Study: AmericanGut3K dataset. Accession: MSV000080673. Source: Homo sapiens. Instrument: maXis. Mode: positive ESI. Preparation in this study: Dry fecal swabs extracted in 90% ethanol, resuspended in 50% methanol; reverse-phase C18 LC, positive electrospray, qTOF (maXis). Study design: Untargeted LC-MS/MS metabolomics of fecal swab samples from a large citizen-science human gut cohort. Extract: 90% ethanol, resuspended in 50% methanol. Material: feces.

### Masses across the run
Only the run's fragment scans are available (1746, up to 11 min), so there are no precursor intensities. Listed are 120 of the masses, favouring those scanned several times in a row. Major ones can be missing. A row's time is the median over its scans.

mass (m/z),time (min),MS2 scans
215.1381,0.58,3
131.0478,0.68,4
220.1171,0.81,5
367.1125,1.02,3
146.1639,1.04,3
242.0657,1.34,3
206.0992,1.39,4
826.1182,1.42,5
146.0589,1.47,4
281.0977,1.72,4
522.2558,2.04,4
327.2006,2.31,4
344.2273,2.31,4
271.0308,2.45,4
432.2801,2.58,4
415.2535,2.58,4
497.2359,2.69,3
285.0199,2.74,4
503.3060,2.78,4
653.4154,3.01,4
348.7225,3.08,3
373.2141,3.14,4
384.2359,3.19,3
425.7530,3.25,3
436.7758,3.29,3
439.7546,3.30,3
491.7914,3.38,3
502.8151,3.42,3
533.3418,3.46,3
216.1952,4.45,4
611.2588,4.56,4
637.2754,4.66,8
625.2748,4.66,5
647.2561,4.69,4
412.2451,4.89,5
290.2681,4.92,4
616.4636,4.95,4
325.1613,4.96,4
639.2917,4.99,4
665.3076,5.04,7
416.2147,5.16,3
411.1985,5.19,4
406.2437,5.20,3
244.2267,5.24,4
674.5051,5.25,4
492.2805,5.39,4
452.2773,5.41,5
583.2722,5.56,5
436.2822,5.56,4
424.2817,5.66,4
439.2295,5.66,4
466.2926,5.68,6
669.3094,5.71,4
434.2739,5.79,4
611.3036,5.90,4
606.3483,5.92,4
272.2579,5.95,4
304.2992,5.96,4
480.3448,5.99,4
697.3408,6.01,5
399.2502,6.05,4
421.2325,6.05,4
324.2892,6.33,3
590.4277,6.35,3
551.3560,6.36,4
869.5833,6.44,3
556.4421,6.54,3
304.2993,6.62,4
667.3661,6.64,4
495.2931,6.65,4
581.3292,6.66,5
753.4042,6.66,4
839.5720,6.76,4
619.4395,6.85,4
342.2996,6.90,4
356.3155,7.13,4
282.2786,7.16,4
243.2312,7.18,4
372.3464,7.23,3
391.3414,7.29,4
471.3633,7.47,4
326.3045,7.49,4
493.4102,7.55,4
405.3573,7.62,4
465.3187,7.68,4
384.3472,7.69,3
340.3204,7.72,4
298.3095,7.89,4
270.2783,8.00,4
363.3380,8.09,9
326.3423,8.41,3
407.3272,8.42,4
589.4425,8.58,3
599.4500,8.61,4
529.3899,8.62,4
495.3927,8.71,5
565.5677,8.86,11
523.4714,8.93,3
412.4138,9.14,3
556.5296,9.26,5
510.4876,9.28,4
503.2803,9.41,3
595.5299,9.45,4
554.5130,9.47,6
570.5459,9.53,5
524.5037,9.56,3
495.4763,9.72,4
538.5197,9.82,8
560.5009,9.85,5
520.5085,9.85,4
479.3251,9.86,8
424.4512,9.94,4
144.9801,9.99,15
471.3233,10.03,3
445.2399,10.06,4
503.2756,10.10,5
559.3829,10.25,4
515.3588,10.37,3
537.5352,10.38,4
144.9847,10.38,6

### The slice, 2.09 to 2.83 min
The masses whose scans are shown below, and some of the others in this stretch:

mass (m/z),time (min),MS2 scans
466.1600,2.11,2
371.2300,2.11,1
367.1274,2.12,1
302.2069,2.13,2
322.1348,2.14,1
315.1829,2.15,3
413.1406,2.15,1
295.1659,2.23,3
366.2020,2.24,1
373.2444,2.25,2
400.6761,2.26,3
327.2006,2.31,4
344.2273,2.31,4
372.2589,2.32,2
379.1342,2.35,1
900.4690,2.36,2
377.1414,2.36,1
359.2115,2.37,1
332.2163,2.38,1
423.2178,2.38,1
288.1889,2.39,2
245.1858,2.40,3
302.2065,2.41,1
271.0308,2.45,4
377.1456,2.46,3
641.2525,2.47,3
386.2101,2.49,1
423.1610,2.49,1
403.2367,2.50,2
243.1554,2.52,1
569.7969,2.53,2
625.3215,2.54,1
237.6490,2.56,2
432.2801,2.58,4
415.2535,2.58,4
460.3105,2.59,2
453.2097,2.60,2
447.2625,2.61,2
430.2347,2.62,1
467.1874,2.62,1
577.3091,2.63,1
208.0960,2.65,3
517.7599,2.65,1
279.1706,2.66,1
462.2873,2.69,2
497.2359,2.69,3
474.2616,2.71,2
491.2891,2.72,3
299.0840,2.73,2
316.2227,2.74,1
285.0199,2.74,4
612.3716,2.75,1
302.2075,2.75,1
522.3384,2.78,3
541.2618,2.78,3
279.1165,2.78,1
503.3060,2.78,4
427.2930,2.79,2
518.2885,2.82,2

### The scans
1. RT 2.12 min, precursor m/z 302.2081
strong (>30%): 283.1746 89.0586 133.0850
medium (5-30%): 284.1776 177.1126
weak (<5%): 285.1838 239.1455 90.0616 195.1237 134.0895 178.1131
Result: Fragments with one fitting formula: 133.0850 C6H13O3+, 89.0586 C4H9O2+.

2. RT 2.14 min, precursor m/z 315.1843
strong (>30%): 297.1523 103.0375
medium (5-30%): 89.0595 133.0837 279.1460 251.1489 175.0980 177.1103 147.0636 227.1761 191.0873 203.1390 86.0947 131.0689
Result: Probably not a sample metabolite as such: magnesium adduct ion, MgC15H31O3S+.

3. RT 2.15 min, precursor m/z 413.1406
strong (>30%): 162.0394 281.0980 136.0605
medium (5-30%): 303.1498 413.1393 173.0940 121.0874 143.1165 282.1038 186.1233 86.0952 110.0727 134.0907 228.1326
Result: [M+H]+ of C15H20N6O8; probably N6-Threonylcarbamoyladenosine, CC(O)C(NC(=O)Nc1ncnc2c1ncn2C1OC(CO)C(O)C1O)C(=O)O or a near isomer.
Structure candidates for C15H20N6O8 [M+H]+, most likely first: N6-Threonylcarbamoyladenosine, CC(O)C(NC(=O)Nc1ncnc2c1ncn2C1OC(CO)C(O)C1O)C(=O)O: 43%; CC(O)C(NC(=O)Nc1ncnc2c1ncn2C1(CO)OCC(O)C1O)C(=O)O: 7%; CC(O)C(NC(=O)Nc1ncnc2c1ncn2C1(O)COC(CO)C1O)C(=O)O: 4%; not listed: 46%
Peak assignments: 413.1393 = precursor; 281.0980 = C10H13N6O4+; 228.1326 = C10H18N3O3+; 143.1165 = C7H15N2O+; 136.0605 = C5H6N5+; 134.0907 = C4H12N3O2+; 121.0874 = C8H11N+•; 86.0952 = C5H12N+

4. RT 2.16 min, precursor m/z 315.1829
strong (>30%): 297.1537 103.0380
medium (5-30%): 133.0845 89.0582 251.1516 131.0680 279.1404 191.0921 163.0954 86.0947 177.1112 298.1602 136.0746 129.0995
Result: Probably not a sample metabolite as such: magnesium adduct ion, MgC15H31O3S+.

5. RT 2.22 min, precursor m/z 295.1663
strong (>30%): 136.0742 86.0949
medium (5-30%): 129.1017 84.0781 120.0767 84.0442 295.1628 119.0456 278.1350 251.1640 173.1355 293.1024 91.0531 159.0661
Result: [M+H]+ of C15H22N2O4; probably H-Tyr-Leu-OH, CC(C)CC(NC(=O)C(N)Cc1ccc(O)cc1)C(=O)O or a near isomer. Likely class: Carboxylic acids and derivatives. A better scan would help confirm this.
Structure candidates for C15H22N2O4 [M+H]+, most likely first: H-Tyr-Leu-OH, CC(C)CC(NC(=O)C(N)Cc1ccc(O)cc1)C(=O)O: 33%; H-Tyr-Ile-OH, CCC(C)C(NC(=O)C(N)Cc1ccc(O)cc1)C(=O)O: 8%; not listed: 59%
Peak assignments: 295.1628 = precursor; 136.0742 = C8H10NO+; 129.1017 = C6H13N2O+; 91.0531 = C7H7+; 86.0949 = C5H12N+; 84.0442 = C4H6NO+

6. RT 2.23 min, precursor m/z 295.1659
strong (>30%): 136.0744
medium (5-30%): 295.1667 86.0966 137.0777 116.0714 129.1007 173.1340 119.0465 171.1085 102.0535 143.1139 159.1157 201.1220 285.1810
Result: Ion C15H23N2O4+, likely [M+H]+ of C15H22N2O4; structure open. Likely class: Carboxylic acids and derivatives.
Peak assignments: 201.1220 = C9H17N2O3+; 159.1157 = C12H15+; 136.0744 = C8H10NO+; 129.1007 = C6H13N2O+; 102.0535 = C4H8NO2+; 86.0966 = C5H12N+

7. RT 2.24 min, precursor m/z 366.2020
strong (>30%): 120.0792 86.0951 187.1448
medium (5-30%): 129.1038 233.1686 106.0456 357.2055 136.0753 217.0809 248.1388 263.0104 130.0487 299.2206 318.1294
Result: Ion formula probably C18H28N3O5+.
Structure candidates for C18H27N3O5 [M+H]+, most likely first: Leu-Phe-Ser, CC(C)CC(N)C(=O)NC(Cc1ccccc1)C(=O)NC(CO)C(=O)O: 14%; Phe-Leu-Ser, CC(C)CC(NC(=O)C(N)Cc1ccccc1)C(=O)NC(CO)C(=O)O: 6%; Leu-Ser-Phe, CC(C)CC(N)C(=O)NC(CO)C(=O)NC(Cc1ccccc1)C(=O)O: 6%; Phe-Ile-Ser, CCC(C)C(NC(=O)C(N)Cc1ccccc1)C(=O)NC(CO)C(=O)O: 5%; Ile-Phe-Ser, CCC(C)C(N)C(=O)NC(Cc1ccccc1)C(=O)NC(CO)C(=O)O: 4%; not listed: 65%
Peak assignments: 248.1388 = C15H20O3+•; 217.0809 = C8H13N2O5+; 136.0753 = C8H10NO+; 130.0487 = C5H8NO3+; 120.0792 = C8H10N+; 86.0951 = C5H12N+

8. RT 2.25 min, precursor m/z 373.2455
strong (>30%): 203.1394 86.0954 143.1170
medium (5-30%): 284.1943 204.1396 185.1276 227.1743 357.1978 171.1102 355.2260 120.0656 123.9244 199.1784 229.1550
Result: Fragments with one fitting formula: 143.1170 C7H15N2O+, 86.0954 C5H12N+.

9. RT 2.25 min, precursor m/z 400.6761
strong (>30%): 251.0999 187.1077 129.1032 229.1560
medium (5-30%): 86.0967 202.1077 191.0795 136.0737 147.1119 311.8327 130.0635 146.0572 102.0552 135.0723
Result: Fragments with one fitting formula: 147.1119 C6H15N2O2+, 130.0635 C9H8N+.

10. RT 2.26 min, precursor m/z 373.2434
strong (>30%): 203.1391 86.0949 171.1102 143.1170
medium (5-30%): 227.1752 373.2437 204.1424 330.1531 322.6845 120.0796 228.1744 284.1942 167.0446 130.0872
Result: Fragments with one fitting formula: 143.1170 C7H15N2O+, 120.0796 C8H10N+.

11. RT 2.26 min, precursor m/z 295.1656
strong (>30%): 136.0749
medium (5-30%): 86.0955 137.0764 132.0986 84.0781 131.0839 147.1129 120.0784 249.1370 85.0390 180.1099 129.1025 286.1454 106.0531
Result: Ion C15H23N2O4+, likely [M+H]+ of C15H22N2O4; structure open.
Peak assignments: 136.0749 = C8H10NO+; 131.0839 = C10H11+; 86.0955 = C5H12N+; 85.0390 = C3H5N2O+

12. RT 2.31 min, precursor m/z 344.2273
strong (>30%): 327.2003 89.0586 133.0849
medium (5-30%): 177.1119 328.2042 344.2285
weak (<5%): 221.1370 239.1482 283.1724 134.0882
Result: Ion formula C14H34NO8+; adduct and structure open.

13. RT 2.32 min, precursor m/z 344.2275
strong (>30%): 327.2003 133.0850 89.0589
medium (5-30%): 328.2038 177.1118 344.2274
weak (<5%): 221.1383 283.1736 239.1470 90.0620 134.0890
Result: Ion formula C14H34NO8+; adduct and structure open.

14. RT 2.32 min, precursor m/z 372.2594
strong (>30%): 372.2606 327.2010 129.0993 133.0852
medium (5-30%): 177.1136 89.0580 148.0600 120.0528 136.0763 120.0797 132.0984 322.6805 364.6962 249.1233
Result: Fragments with one fitting formula: 133.0852 C6H13O3+, 120.0797 C8H10N+.

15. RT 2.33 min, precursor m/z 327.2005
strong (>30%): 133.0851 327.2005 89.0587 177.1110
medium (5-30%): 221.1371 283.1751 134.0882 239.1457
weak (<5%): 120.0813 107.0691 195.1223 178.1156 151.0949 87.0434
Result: Ion formula C14H31O8+; adduct and structure open.
Peak assignments: 221.1371 = C10H21O5+; 133.0851 = C6H13O3+; 89.0587 = C4H9O2+

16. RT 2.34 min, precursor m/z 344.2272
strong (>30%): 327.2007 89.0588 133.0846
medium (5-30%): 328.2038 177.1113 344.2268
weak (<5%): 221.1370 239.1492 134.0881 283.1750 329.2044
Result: Ion formula C14H34NO8+; adduct and structure open. A better scan would help confirm this.

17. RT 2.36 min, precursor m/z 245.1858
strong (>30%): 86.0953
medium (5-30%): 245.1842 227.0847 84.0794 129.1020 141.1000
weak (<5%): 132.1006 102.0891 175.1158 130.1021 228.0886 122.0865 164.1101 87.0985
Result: Ion C12H25N2O3+, likely [M+H]+ of C12H24N2O3; structure open. Likely class: Carboxylic acids and derivatives. A better scan would help confirm this.
Structure candidates for C12H24N2O3 [M+H]+, most likely first: Leucylleucine, CC(C)CC(N)C(=O)NC(CC(C)C)C(=O)O: 10%; H-Leu-Ile-OH, CCC(C)C(NC(=O)C(N)CC(C)C)C(=O)O: 8%; H-Ile-Leu-OH, CCC(C)C(N)C(=O)NC(CC(C)C)C(=O)O: 3%; Isoleucylisoleucine, CCC(C)C(N)C(=O)NC(C(=O)O)C(C)CC: 3%; not listed: 76%
Peak assignments: 245.1842 = precursor; 129.1020 = C6H13N2O+; 86.0953 = C5H12N+; 84.0794 = C5H10N+

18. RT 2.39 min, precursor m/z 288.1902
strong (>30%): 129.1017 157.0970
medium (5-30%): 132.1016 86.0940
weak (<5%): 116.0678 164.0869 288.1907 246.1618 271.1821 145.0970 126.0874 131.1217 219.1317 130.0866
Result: Ion C13H26N3O4+, likely [M+H]+ of C13H25N3O4; structure open. A better scan would help confirm this.
Peak assignments: 288.1907 = precursor; 132.1016 = C6H14NO2+; 129.1017 = C6H13N2O+

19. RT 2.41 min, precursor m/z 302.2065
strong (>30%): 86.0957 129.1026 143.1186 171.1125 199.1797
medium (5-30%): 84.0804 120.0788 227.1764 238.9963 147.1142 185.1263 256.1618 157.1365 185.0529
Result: Ion formula probably C14H28N3O4+.

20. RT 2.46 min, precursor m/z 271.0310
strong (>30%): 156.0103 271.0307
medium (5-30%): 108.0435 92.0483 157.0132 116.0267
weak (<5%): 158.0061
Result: sulfamethizole, C9H10N4O2S2, [M+H]+, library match (level 2). SMILES Cc1nnc(NS(=O)(=O)c2ccc(N)cc2)s1.
Peak assignments: 271.0307 = precursor; 156.0103 = C6H6NO2S+ (piece *S(=O)(=O)c1ccc(N)cc1); 116.0267 = C3H6N3S+; 108.0435 = C6H6NO+; 92.0483 = C6H6N+ (piece *c1ccc(N)cc1)

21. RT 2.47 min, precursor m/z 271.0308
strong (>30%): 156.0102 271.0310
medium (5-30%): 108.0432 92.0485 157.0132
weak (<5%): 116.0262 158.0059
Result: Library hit: sulfamethizole; C9H10N4O2S2; [M+H]+; Cc1nnc(NS(=O)(=O)c2ccc(N)cc2)s1.
Peak assignments: 271.0310 = precursor; 156.0102 = C6H6NO2S+ (piece *S(=O)(=O)c1ccc(N)cc1); 116.0262 = C3H6N3S+; 108.0432 = C6H6NO+; 92.0485 = C6H6N+ (piece *c1ccc(N)cc1)

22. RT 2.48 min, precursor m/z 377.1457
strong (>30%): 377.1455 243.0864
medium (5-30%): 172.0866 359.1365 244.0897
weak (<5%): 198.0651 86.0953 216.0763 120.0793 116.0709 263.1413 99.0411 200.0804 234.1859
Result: [M+H]+ of C17H20N4O6. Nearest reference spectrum Riboflavin, Cc1cc2nc3c(O)nc(=O)nc-3n(CC(O)C(O)C(O)CO)c2cc1C; the fit is partial, so an isomer is as likely.
Peak assignments: 377.1455 = precursor; 243.0864 = C12H11N4O2+; 200.0804 = C11H10N3O+; 198.0651 = C11H8N3O+; 172.0866 = C12H12O+•

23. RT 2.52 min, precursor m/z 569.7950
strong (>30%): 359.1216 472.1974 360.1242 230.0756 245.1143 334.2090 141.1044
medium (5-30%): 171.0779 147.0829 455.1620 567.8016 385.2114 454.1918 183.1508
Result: No confident match or formula.

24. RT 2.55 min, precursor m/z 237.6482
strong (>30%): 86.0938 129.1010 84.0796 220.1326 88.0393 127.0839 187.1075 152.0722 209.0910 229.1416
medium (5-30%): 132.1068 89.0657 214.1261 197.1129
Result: Unassigned.

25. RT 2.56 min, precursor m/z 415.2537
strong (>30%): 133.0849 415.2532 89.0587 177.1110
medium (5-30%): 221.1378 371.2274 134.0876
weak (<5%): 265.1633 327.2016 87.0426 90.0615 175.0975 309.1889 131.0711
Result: Level 2: Nonaethylene glycol | C18H38O10 | [M+H]+ | OCCOCCOCCOCCOCCOCCOCCOCCOCCO.
Peak assignments: 415.2532 = precursor; 309.1889 = C14H29O7+ (piece *CCOCCOCCOCCOCCOCCOCCO); 265.1633 = C12H25O6+ (piece *CCOCCOCCOCCOCCOCCO); 133.0849 = C6H13O3+ (piece *CCOCCOCCO); 89.0587 = C4H9O2+ (piece *CCOCCO); 87.0426 = C4H7O2+

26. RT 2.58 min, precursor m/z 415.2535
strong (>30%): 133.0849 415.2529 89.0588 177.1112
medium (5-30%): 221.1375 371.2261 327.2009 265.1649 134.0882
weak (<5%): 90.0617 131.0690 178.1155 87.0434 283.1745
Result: Neutral formula C18H38O10 ([M+H]+); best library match Nonaethylene glycol, SMILES O(CCOCCO)CCOCCOCCOCCOCCOCCOCCO.
Peak assignments: 415.2529 = precursor; 371.2261 = C16H35O9+; 221.1375 = C10H21O5+ (piece *CCOCCOCCOCCOCCO); 133.0849 = C6H13O3+ (piece *CCOCCOCCO); 131.0690 = C6H11O3+; 89.0588 = C4H9O2+ (piece *CCOCCO); 87.0434 = C4H7O2+

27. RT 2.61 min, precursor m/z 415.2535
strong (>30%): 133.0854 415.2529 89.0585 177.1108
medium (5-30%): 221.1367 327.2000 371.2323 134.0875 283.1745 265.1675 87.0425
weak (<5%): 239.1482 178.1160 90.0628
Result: Level 2: Nonaethylene glycol | C18H38O10 | [M+H]+ | OCCOCCOCCOCCOCCOCCOCCOCCOCCO.
Peak assignments: 415.2529 = precursor; 327.2000 = C14H31O8+ (piece *OCCOCCOCCOCCOCCOCCOCCO); 221.1367 = C10H21O5+ (piece *CCOCCOCCOCCOCCO); 133.0854 = C6H13O3+ (piece *CCOCCOCCO); 89.0585 = C4H9O2+ (piece *CCOCCO); 87.0425 = C4H7O2+

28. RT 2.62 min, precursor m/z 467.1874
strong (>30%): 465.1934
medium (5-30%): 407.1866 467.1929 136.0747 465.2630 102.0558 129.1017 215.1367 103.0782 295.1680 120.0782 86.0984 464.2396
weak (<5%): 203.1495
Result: Fragments with one fitting formula: 136.0747 C8H10NO+, 129.1017 C6H13N2O+.

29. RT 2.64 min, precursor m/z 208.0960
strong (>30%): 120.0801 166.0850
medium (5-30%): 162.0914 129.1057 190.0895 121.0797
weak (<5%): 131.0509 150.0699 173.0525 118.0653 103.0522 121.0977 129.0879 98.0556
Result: Neutral formula C11H13NO3 ([M+H]+); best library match N-acetylphenylalanine, SMILES C(Cc1ccccc1)(NC(C)=O)C(=O)O.
Peak assignments: 166.0850 = C9H12NO2+; 120.0801 = C8H10N+ phenylalanine immonium

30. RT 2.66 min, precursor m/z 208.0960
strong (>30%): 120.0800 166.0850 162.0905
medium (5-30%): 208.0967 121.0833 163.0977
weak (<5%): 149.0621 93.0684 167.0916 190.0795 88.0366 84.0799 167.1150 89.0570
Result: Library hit: N-acetylphenylalanine; C11H13NO3; [M+H]+; CC(=O)NC(Cc1ccccc1)C(=O)O.
Peak assignments: 208.0967 = precursor; 166.0850 = C9H12NO2+; 162.0905 = C10H12NO+; 120.0800 = C8H10N+ phenylalanine immonium

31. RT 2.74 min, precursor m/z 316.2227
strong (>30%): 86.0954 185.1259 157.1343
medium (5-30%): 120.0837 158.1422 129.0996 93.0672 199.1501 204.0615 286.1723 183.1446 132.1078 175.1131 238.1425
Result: Ion formula probably C15H30N3O4+.

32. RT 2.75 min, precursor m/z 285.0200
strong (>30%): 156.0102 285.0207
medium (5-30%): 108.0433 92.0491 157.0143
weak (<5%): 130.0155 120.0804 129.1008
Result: Neutral formula C10H9ClN4O2S ([M+H]+); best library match Sulfachloropyridazine, SMILES Nc1ccc(S(=O)(=O)Nc2ccc(Cl)nn2)cc1. Ambiguous: Sulfaclozine (Nc1ccc(S(=O)(=O)Nc2cncc(Cl)n2)cc1) fits too.
Peak assignments: 285.0207 = precursor; 156.0102 = C6H6NO2S+; 130.0155 = C4H5ClN3+; 108.0433 = C6H6NO+; 92.0491 = C6H6N+

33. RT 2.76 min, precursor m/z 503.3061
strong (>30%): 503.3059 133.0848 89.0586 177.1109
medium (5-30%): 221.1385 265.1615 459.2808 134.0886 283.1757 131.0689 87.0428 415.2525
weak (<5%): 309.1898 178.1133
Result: Putatively undecaethylene glycol (C22H46O12, [M+H]+): C(COCCOCCO)OCCOCCOCCOCCOCCOCCOCCOCCO.
Peak assignments: 503.3059 = precursor; 265.1615 = C12H25O6+ (piece *CCOCCOCCOCCOCCOCCO); 133.0848 = C6H13O3+ (piece *CCOCCOCCO); 131.0689 = C6H11O3+; 89.0586 = C4H9O2+ (piece *CCOCCO); 87.0428 = C4H7O2+

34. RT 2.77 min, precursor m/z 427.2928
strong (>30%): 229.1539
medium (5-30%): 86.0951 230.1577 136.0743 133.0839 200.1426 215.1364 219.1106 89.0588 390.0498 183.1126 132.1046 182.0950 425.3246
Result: Fragments with one fitting formula: 89.0588 C4H9O2+, 86.0951 C5H12N+.

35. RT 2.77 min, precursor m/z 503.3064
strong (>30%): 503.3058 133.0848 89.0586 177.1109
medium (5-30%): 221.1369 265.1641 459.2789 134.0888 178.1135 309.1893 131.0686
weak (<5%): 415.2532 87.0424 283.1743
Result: [M+H]+ of undecaethylene glycol (C22H46O12); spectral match. OCCOCCOCCOCCOCCOCCOCCOCCOCCOCCOCCO.
Peak assignments: 503.3058 = precursor; 221.1369 = C10H21O5+ (piece *CCOCCOCCOCCOCCO); 133.0848 = C6H13O3+ (piece *CCOCCOCCO); 131.0686 = C6H11O3+; 89.0586 = C4H9O2+ (piece *CCOCCO); 87.0424 = C4H7O2+

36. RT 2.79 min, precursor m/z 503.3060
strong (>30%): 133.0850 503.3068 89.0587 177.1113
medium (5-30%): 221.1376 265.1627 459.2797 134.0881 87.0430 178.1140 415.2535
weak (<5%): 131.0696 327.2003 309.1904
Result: Putatively undecaethylene glycol (C22H46O12, [M+H]+): OCCOCCOCCOCCOCCOCCOCCOCCOCCOCCOCCO.
Peak assignments: 265.1627 = C12H25O6+ (piece *CCOCCOCCOCCOCCOCCO); 221.1376 = C10H21O5+ (piece *CCOCCOCCOCCOCCO); 133.0850 = C6H13O3+ (piece *CCOCCOCCO); 131.0696 = C6H11O3+; 89.0587 = C4H9O2+ (piece *CCOCCO); 87.0430 = C4H7O2+

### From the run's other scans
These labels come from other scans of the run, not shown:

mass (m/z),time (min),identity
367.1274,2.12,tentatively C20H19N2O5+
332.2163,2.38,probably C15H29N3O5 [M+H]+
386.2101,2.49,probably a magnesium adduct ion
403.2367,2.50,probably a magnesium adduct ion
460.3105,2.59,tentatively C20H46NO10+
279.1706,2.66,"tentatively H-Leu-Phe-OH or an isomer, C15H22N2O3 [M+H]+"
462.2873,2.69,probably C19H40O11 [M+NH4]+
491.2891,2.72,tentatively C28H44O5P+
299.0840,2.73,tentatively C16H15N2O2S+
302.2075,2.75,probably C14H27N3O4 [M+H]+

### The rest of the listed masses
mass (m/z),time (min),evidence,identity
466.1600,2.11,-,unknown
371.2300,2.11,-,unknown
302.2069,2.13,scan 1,unknown
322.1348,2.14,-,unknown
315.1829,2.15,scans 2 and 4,probably a magnesium adduct ion
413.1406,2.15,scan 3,"likely N6-Threonylcarbamoyladenosine or an isomer, C15H20N6O8 [M+H]+"
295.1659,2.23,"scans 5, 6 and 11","likely H-Tyr-Leu-OH or an isomer, C15H22N2O4 [M+H]+"
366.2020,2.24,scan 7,tentatively C18H28N3O5+
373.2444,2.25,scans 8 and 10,unknown
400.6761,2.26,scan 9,unknown
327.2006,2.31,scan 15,C14H31O8+
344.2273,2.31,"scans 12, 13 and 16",probably C14H34NO8+
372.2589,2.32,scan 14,unknown
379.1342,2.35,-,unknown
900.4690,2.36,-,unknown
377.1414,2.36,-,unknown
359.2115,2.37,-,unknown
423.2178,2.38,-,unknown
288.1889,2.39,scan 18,probably C13H25N3O4 [M+H]+
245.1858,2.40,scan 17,probably C12H24N2O3 [M+H]+
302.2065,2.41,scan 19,tentatively C14H28N3O4+
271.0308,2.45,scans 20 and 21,"putatively sulfamethizole, C9H10N4O2S2 [M+H]+, often an added standard"
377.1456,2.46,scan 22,"tentatively Riboflavin or an isomer, C17H20N4O6 [M+H]+"
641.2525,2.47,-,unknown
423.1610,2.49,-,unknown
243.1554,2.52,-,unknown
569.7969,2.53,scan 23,unknown
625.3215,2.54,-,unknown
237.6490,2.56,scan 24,unknown
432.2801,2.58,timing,"probably [M+NH4]+ of the molecule that gives 415.2535 (putatively Nonaethylene glycol), usually a lab contaminant"
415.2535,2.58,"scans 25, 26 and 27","putatively Nonaethylene glycol, C18H38O10 [M+H]+, usually a lab contaminant"
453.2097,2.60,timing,"probably [M+K]+ of the molecule that gives 415.2535 (putatively Nonaethylene glycol), usually a lab contaminant"
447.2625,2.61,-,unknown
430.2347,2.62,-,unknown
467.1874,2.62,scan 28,unknown
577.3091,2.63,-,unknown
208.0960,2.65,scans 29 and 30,"putatively N-acetylphenylalanine, C11H13NO3 [M+H]+"
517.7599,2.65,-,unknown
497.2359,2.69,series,"probably a PEG-type polymer or detergent, one of a series with steps of C2H4O"
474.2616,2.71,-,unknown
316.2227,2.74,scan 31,tentatively C15H30N3O4+
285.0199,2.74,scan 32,"putatively Sulfachloropyridazine or an isomer, C10H9ClN4O2S [M+H]+, often an added standard"
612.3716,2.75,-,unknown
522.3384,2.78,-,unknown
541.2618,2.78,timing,"probably [M+K]+ of the molecule that gives 503.3060 (putatively undecaethylene glycol), usually a lab contaminant"
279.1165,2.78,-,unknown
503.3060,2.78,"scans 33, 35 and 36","putatively undecaethylene glycol, C22H46O12 [M+H]+, usually a lab contaminant"
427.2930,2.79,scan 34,unknown
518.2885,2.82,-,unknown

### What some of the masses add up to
- At 2.58 min, 3 masses probably come from one molecule, putatively Nonaethylene glycol (C18H38O10), usually a lab contaminant: 415.2535 [M+H]+, 432.2801 [M+NH4]+ and 453.2097 [M+K]+.
- At 2.78 min, 2 masses probably come from one molecule, putatively undecaethylene glycol (C22H46O12), usually a lab contaminant: 503.3060 [M+H]+ and 541.2618 [M+K]+.